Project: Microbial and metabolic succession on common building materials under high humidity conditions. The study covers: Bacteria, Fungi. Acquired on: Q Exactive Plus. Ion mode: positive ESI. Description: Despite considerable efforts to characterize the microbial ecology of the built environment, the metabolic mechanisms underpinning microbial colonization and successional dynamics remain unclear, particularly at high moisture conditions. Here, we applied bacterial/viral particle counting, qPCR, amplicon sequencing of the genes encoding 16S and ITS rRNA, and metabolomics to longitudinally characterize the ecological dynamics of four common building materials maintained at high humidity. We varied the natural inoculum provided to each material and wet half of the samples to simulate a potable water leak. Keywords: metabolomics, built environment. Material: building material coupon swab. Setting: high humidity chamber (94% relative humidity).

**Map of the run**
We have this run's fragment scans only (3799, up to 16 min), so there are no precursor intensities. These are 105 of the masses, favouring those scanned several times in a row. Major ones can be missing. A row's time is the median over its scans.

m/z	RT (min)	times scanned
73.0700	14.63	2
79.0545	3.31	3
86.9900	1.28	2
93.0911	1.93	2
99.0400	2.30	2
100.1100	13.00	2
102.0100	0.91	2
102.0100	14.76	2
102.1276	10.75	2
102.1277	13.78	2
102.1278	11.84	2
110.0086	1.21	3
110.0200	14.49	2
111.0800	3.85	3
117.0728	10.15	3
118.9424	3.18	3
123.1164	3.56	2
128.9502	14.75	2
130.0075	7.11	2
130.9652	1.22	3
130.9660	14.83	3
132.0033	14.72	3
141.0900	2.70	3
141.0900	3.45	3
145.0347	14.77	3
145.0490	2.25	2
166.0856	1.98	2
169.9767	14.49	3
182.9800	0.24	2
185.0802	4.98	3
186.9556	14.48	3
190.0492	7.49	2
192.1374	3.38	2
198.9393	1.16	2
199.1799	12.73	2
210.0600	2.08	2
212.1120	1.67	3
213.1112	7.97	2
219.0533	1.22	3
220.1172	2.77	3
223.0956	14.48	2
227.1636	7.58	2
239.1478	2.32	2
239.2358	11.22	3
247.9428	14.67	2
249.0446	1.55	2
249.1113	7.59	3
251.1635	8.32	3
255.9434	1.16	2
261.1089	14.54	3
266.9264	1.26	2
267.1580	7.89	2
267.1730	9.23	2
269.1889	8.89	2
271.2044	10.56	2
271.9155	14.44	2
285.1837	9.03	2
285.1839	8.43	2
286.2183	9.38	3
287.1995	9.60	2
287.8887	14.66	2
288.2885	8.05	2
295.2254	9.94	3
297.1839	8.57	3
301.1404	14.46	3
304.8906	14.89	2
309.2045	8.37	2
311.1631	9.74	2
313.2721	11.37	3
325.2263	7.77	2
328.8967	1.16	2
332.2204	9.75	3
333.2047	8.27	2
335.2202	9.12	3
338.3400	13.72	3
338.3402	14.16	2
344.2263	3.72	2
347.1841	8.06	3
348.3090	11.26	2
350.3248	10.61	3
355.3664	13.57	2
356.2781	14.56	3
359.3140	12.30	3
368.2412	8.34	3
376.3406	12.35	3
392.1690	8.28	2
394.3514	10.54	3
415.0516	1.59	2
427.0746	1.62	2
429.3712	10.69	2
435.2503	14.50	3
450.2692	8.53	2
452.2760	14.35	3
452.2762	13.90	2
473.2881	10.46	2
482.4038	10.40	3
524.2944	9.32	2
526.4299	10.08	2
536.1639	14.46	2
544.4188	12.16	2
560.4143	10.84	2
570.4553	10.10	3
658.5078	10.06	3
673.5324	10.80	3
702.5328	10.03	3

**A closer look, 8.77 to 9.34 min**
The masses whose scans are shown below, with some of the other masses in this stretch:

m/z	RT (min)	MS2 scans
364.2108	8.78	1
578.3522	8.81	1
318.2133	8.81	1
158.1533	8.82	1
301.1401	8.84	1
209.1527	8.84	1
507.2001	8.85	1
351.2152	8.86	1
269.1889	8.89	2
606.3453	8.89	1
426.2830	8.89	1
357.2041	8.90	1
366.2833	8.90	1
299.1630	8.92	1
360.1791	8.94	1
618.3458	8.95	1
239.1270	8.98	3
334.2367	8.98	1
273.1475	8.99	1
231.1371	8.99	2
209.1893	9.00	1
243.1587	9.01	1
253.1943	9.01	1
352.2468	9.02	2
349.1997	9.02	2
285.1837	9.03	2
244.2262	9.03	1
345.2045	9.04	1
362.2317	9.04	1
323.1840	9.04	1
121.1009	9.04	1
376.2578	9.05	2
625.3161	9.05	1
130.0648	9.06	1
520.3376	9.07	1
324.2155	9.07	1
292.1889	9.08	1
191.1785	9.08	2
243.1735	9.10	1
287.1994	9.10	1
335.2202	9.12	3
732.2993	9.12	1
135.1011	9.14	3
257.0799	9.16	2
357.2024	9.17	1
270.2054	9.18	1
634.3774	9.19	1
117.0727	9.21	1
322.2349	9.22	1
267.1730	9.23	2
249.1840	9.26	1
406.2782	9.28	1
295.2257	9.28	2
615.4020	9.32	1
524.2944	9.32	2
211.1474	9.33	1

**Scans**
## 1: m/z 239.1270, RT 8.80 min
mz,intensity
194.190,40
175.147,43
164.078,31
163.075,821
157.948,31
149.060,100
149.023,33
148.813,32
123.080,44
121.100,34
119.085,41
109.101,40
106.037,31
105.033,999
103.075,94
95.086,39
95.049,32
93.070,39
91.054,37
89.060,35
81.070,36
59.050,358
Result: Likely formula C13H18O4 ([M+H]+, ion C13H19O4+).
Peak assignments:
- 163.075: C10H11O2+
- 149.060: C9H9O2+
- 123.080: C8H11O+
- 119.085: C9H11+
- 109.101: C8H13+
- 105.033: C7H5O+
- 103.075: C5H11O2+
- 59.050: C3H7O+
Possible structures for C13H18O4 [M+H]+ (probability):
- 2-[2-(2-methoxyethoxy)ethoxy]-1-phenylethanone, COCCOCCOCC(=O)c1ccccc1 (14%)
- 1-(2-hydroxypropoxy)propan-2-yl benzoate, CC(O)COCC(C)OC(=O)c1ccccc1 (9%)
- something else (77%)

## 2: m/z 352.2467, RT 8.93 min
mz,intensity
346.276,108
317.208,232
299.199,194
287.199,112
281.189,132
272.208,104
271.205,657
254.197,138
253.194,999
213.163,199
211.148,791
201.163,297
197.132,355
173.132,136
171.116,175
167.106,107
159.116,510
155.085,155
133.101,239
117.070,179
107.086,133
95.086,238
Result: Likely formula C20H30O4 ([M+NH4]+, ion C20H34NO4+).
Peak assignments:
- 299.199: C20H27O2+
- 287.199: C19H27O2+
- 281.189: C20H25O+
- 271.205: C19H27O+
- 253.194: C19H25+
- 201.163: C15H21+
- 173.132: C13H17+
- 171.116: C13H15+
- 167.106: C10H15O2+
- 159.116: C12H15+
- 155.085: C12H11+
- 133.101: C10H13+
- 117.070: C9H9+
- 107.086: C8H11+
- 95.086: C7H11+

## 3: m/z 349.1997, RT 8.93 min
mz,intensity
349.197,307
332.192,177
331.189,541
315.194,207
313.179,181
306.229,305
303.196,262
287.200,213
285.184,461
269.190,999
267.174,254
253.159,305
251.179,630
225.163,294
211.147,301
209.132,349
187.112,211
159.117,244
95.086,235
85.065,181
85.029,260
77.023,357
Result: Composition C20H29O5+; not identified further.
Peak assignments:
- 349.197: C20H29O5+ precursor
- 331.189: C20H27O4+
- 313.179: C20H25O3+
- 303.196: C19H27O3+
- 287.200: C19H27O2+
- 285.184: C19H25O2+
- 269.190: C19H25O+
- 267.174: C19H23O+
- 253.159: C18H21O+
- 251.179: C19H23+
- 225.163: C17H21+
- 211.147: C16H19+
- 187.112: C13H15O+
- 159.117: C12H15+
- 95.086: C7H11+
- 85.065: C5H9O+
- 85.029: C4H5O2+
- 77.023: C2H5O3+

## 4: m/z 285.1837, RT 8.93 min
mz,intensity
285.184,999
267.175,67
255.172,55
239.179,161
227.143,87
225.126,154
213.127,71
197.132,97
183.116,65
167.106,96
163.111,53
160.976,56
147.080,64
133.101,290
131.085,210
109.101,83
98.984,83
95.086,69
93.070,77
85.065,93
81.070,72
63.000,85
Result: Composition C19H25O2+; not identified further.
Peak assignments:
- 285.184: C19H25O2+ precursor
- 267.175: C19H23O+
- 239.179: C18H23+
- 227.143: C16H19O+
- 225.126: C16H17O+
- 213.127: C15H17O+
- 197.132: C15H17+
- 183.116: C14H15+
- 167.106: C10H15O2+
- 163.111: C11H15O+
- 147.080: C10H11O+
- 133.101: C10H13+
- 131.085: C10H11+
- 109.101: C8H13+
- 95.086: C7H11+
- 93.070: C7H9+
- 85.065: C5H9O+
- 81.070: C6H9+

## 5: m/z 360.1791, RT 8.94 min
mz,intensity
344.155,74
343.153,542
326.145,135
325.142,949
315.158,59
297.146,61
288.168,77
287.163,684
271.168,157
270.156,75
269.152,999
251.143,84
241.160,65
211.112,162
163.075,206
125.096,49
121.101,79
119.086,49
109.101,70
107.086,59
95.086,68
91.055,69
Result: Likely formula C20H22O5 ([M+NH4]+, ion C20H26NO5+).
Peak assignments:
- 343.153: C20H23O5+
- 325.142: C20H21O4+
- 315.158: C19H23O4+
- 287.163: C18H23O3+
- 271.168: C18H23O2+
- 269.152: C18H21O2+
- 251.143: C18H19O+
- 241.160: C17H21O+
- 211.112: C15H15O+
- 163.075: C10H11O2+
- 125.096: C8H13O+
- 121.101: C9H13+
- 119.086: C9H11+
- 109.101: C8H13+
- 107.086: C8H11+
- 95.086: C7H11+
- 91.055: C7H7+

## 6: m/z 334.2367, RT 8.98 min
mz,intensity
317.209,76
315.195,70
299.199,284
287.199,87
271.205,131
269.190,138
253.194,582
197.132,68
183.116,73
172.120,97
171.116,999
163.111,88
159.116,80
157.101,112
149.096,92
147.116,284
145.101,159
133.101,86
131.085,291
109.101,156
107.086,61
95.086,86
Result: Composition C20H32NO3+; not identified further.
Peak assignments:
- 317.209: C20H29O3+
- 299.199: C20H27O2+
- 287.199: C19H27O2+
- 271.205: C19H27O+
- 269.190: C19H25O+
- 253.194: C19H25+
- 183.116: C14H15+
- 171.116: C13H15+
- 163.111: C11H15O+
- 159.116: C12H15+
- 157.101: C12H13+
- 149.096: C10H13O+
- 147.116: C11H15+
- 145.101: C11H13+
- 133.101: C10H13+
- 131.085: C10H11+
- 109.101: C8H13+
- 107.086: C8H11+
- 95.086: C7H11+

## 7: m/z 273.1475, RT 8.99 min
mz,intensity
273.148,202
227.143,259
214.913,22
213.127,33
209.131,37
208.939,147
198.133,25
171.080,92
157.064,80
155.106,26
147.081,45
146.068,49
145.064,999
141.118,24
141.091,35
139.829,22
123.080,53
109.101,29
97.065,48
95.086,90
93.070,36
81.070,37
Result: Composition C17H21O3+; not identified further. Class: Prenol lipids.
Peak assignments:
- 273.148: C17H21O3+ precursor
- 227.143: C16H19O+
- 171.080: C12H11O+
- 157.064: C11H9O+
- 147.081: C10H11O+
- 145.064: C10H9O+
- 123.080: C8H11O+
- 97.065: C6H9O+
- 95.086: C7H11+

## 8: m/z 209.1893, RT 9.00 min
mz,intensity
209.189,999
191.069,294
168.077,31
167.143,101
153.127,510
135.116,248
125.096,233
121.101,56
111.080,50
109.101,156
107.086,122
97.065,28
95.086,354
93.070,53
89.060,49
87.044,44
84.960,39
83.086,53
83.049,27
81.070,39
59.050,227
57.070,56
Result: Composition C14H25O+; not identified further.
Peak assignments:
- 209.189: C14H25O+ precursor
- 167.143: C11H19O+
- 153.127: C10H17O+
- 135.116: C10H15+
- 125.096: C8H13O+
- 121.101: C9H13+
- 111.080: C7H11O+
- 109.101: C8H13+
- 107.086: C8H11+
- 97.065: C6H9O+
- 95.086: C7H11+
- 93.070: C7H9+
- 83.086: C6H11+
- 83.049: C5H7O+
- 81.070: C6H9+
- 59.050: C3H7O+
- 57.070: C4H9+

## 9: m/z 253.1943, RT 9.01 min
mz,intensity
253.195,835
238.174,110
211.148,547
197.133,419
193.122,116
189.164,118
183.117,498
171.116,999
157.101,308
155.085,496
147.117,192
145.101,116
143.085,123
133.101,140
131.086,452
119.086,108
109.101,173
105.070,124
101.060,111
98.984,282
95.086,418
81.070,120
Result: Composition C19H25+; not identified further.
Peak assignments:
- 253.195: C19H25+ precursor
- 211.148: C16H19+
- 197.133: C15H17+
- 189.164: C14H21+
- 183.117: C14H15+
- 171.116: C13H15+
- 157.101: C12H13+
- 155.085: C12H11+
- 147.117: C11H15+
- 145.101: C11H13+
- 143.085: C11H11+
- 133.101: C10H13+
- 131.086: C10H11+
- 119.086: C9H11+
- 109.101: C8H13+
- 105.070: C8H9+
- 95.086: C7H11+
- 81.070: C6H9+

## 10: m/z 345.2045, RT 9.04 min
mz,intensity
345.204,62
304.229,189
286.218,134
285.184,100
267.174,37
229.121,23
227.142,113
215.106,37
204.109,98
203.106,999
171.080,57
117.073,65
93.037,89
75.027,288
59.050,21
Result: Likely formula C21H28O4 ([M+H]+, ion C21H29O4+). Class: Prenol lipids.
Peak assignments:
- 345.204: C21H29O4+ precursor
- 285.184: C19H25O2+
- 227.142: C16H19O+
- 203.106: C13H15O2+
- 171.080: C12H11O+
Possible structures for C21H28O4 [M+H]+ (probability):
- Methyl 15-hydroxy-7-oxodehydroabietate, COC(=O)C1(C)CCCC2(C)c3ccc(C(C)(C)O)cc3C(=O)CC12 (44%)
- COC(=O)C1(C)CCCC2(C)c3cc(OC)c(C(C)=O)cc3CCC12 (10%)
- COC(=O)C1(C)CCCC2(C)c3cc(O)c(C(C)C)cc3C(=O)CC12 (5%)
- something else (41%)

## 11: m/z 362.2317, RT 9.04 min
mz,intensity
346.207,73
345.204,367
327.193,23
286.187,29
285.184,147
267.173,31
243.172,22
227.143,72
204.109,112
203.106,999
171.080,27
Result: Elutes with scan 10, and together they fit one molecule, C21H28O4, as [M+H]+ there and [M+NH4]+ here. So this ion is probably C21H32NO4+.
Peak assignments:
- 345.204: C21H29O4+
- 285.184: C19H25O2+
- 227.143: C16H19O+
- 203.106: C13H15O2+
Possible structures for C21H28O4 [M+NH4]+ (probability):
- COC(=O)C1(C)CCCC2(C)c3cc(OC)c(C(C)=O)cc3CCC12 (19%)
- Methyl 15-hydroxy-7-oxodehydroabietate, COC(=O)C1(C)CCCC2(C)c3ccc(C(C)(C)O)cc3C(=O)CC12 (13%)
- COC(=O)C1(C)CCCC2(C)c3cc(O)c(C(C)C)cc3C(=O)CC12 (5%)
- something else (63%)

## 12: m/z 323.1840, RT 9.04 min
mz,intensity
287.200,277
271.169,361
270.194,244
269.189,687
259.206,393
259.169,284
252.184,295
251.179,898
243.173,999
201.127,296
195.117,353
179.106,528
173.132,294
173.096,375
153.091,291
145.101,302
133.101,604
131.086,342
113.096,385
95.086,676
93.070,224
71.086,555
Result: Tentative composition C18H27O5+. This spectrum alone may not be enough to confirm it.
Peak assignments:
- 259.169: C17H23O2+
- 243.173: C17H23O+
- 201.127: C14H17O+
- 195.117: C15H15+
- 179.106: C11H15O2+
- 173.132: C13H17+
- 173.096: C12H13O+
- 153.091: C9H13O2+
- 145.101: C11H13+
- 133.101: C10H13+
- 131.086: C10H11+
- 113.096: C7H13O+
- 95.086: C7H11+
- 93.070: C7H9+
- 71.086: C5H11+

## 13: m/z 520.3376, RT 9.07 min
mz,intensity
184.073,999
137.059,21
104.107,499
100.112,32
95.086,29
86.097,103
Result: Level 3: LPC 18:2 | C26H50NO7P | [M+H]+.
Peak assignments:
- 184.073: C5H15NO4P+
- 104.107: C5H14NO+
- 86.097: C5H12N+

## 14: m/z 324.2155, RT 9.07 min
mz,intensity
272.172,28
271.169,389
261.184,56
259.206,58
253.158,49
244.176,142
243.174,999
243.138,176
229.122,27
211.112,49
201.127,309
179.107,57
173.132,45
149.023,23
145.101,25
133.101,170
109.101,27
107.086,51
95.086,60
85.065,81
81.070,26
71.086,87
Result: Likely formula C18H26O4 ([M+NH4]+, ion C18H30NO4+).
Peak assignments:
- 271.169: C18H23O2+
- 261.184: C17H25O2+
- 253.158: C18H21O+
- 243.174: C17H23O+
- 243.138: C16H19O2+
- 211.112: C15H15O+
- 179.107: C11H15O2+
- 173.132: C13H17+
- 133.101: C10H13+
- 107.086: C8H11+
- 95.086: C7H11+
- 85.065: C5H9O+
- 71.086: C5H11+

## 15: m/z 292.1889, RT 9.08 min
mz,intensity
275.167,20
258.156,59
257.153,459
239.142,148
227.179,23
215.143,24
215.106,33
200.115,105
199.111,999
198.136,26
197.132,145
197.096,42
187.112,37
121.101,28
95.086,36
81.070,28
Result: Likely formula C17H22O3 ([M+NH4]+, ion C17H26NO3+).
Peak assignments:
- 257.153: C17H21O2+
- 239.142: C17H19O+
- 199.111: C14H15O+
- 197.132: C15H17+
- 197.096: C14H13O+

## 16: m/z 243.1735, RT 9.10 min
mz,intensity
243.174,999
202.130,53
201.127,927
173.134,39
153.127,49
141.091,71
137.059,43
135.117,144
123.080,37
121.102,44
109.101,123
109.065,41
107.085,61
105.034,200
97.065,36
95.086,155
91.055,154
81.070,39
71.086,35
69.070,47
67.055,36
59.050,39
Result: Composition C17H23O+; not identified further.
Peak assignments:
- 243.174: C17H23O+ precursor
- 201.127: C14H17O+
- 153.127: C10H17O+
- 135.117: C10H15+
- 121.102: C9H13+
- 109.101: C8H13+
- 109.065: C7H9O+
- 107.085: C8H11+
- 105.034: C7H5O+
- 95.086: C7H11+
- 91.055: C7H7+
- 81.070: C6H9+
- 69.070: C5H9+
- 59.050: C3H7O+

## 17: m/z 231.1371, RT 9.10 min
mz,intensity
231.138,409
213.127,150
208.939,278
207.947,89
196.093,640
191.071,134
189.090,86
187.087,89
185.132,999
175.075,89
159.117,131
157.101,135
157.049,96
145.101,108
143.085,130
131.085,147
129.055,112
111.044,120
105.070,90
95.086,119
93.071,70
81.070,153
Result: Composition C15H19O2+; not identified further. Class: Prenol lipids.
Peak assignments:
- 231.138: C15H19O2+ precursor
- 213.127: C15H17O+
- 189.090: C12H13O2+
- 185.132: C14H17+
- 175.075: C11H11O2+
- 159.117: C12H15+
- 157.101: C12H13+
- 145.101: C11H13+
- 143.085: C11H11+
- 131.085: C10H11+
- 111.044: C6H7O2+
- 105.070: C8H9+
- 95.086: C7H11+
- 93.071: C7H9+
- 81.070: C6H9+

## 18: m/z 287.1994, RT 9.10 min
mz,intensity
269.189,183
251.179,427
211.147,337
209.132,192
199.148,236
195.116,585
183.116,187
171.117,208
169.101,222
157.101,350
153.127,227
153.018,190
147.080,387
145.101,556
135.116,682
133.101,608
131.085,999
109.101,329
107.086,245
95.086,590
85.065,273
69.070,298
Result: Composition C19H27O2+; not identified further.
Peak assignments:
- 269.189: C19H25O+
- 251.179: C19H23+
- 211.147: C16H19+
- 209.132: C16H17+
- 199.148: C15H19+
- 183.116: C14H15+
- 171.117: C13H15+
- 169.101: C13H13+
- 157.101: C12H13+
- 153.127: C10H17O+
- 147.080: C10H11O+
- 145.101: C11H13+
- 135.116: C10H15+
- 133.101: C10H13+
- 131.085: C10H11+
- 109.101: C8H13+
- 107.086: C8H11+
- 95.086: C7H11+
- 85.065: C5H9O+
- 69.070: C5H9+

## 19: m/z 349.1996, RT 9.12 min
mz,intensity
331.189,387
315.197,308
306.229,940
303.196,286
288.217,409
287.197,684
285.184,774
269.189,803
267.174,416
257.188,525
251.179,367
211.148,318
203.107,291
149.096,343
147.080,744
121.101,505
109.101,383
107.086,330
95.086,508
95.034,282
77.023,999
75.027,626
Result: Likely formula C20H28O5 ([M+H]+, ion C20H29O5+).
Peak assignments:
- 331.189: C20H27O4+
- 303.196: C19H27O3+
- 285.184: C19H25O2+
- 269.189: C19H25O+
- 267.174: C19H23O+
- 257.188: C18H25O+
- 251.179: C19H23+
- 211.148: C16H19+
- 203.107: C13H15O2+
- 149.096: C10H13O+
- 147.080: C10H11O+
- 121.101: C9H13+
- 109.101: C8H13+
- 107.086: C8H11+
- 95.086: C7H11+
- 95.034: C2H7O4+
- 77.023: C2H5O3+

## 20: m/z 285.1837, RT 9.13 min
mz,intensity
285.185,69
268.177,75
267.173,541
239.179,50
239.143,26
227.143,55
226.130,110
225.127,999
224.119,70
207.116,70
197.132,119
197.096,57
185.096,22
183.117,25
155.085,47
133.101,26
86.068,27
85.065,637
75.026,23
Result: Composition C19H25O2+; not identified further.
Peak assignments:
- 285.185: C19H25O2+ precursor
- 267.173: C19H23O+
- 239.179: C18H23+
- 227.143: C16H19O+
- 225.127: C16H17O+
- 207.116: C16H15+
- 197.132: C15H17+
- 197.096: C14H13O+
- 155.085: C12H11+
- 85.065: C5H9O+

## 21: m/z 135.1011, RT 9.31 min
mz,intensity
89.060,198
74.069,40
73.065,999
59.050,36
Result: [M+H]+ of C6H14O3, probably 2-(2-Ethoxyethoxy)ethanol, CCOCCOCCO. Class: Organooxygen compounds.
Peak assignments:
- 89.060: C4H9O2+
- 73.065: C4H9O+ (*CCOCC)
Possible structures for C6H14O3 [M+H]+ (probability):
- 2-(2-Ethoxyethoxy)ethanol, CCOCCOCCO (80%)
- something else (20%)

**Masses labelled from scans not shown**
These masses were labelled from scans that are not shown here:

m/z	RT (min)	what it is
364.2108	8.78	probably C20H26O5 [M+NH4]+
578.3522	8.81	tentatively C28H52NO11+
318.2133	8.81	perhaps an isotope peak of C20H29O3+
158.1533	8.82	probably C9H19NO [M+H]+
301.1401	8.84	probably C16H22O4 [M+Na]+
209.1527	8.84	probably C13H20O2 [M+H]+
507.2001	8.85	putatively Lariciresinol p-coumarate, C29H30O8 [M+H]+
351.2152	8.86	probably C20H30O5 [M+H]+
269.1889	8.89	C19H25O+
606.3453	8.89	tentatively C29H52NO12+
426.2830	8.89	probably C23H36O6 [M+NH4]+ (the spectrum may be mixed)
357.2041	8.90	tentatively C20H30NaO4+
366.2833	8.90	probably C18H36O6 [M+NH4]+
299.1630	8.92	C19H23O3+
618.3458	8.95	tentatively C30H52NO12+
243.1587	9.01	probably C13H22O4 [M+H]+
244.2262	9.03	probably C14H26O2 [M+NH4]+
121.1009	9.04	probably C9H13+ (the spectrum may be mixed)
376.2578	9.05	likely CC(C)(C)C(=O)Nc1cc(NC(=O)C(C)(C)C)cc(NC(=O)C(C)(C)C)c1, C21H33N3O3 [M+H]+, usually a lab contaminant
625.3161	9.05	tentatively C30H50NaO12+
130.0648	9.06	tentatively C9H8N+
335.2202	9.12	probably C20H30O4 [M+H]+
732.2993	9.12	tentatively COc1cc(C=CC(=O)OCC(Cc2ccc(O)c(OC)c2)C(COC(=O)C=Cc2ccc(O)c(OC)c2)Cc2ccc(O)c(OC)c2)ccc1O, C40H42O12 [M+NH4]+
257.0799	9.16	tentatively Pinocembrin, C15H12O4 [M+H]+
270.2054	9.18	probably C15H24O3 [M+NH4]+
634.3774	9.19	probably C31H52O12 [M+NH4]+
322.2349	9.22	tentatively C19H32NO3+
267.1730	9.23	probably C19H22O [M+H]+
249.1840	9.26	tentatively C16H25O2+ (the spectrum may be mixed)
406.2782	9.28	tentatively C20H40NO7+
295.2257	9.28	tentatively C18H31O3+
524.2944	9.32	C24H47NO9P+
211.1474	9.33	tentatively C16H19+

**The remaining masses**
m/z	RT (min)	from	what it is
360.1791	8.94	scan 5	probably C20H22O5 [M+NH4]+
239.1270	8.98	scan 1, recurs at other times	probably C13H18O4 [M+H]+ (perhaps background, or a peak's tail)
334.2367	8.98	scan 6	C20H32NO3+
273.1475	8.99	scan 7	C17H21O3+
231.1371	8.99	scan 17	C15H19O2+
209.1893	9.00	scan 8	C14H25O+
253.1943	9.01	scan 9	C19H25+
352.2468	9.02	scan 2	probably C20H30O4 [M+NH4]+
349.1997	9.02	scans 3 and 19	probably C20H28O5 [M+H]+
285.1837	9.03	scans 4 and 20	C19H25O2+
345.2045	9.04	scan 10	probably C21H28O4 [M+H]+
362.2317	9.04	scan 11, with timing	probably [M+NH4]+ of the molecule that gives 345.2045 (C21H28O4)
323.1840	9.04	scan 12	tentatively C18H27O5+
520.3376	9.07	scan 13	LPC 18:2, C26H50NO7P [M+H]+
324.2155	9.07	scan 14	probably C18H26O4 [M+NH4]+
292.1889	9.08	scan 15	probably C17H22O3 [M+NH4]+
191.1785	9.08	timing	probably [M+H-2H2O]+ of the molecule that gives 244.2262 (C14H26O2)
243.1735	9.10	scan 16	C17H23O+
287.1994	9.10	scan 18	C19H27O2+
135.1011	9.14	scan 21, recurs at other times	likely 2-(2-Ethoxyethoxy)ethanol, C6H14O3 [M+H]+, usually a lab contaminant (perhaps background, or a peak's tail)
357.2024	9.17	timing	probably [M+Na]+ of the molecule that gives 335.2202 (C20H30O4)
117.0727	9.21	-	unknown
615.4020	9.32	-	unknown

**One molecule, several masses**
- At 9.03 min, 2 masses probably come from one molecule, C14H26O2: 244.2262 [M+NH4]+ and 191.1785 [M+H-2H2O]+.
- At 9.04 min, 2 masses probably come from one molecule, C21H28O4: 345.2045 [M+H]+ and 362.2317 [M+NH4]+.
- At 9.12 min, 2 masses probably come from one molecule, C20H30O4: 335.2202 [M+H]+ and 357.2024 [M+Na]+.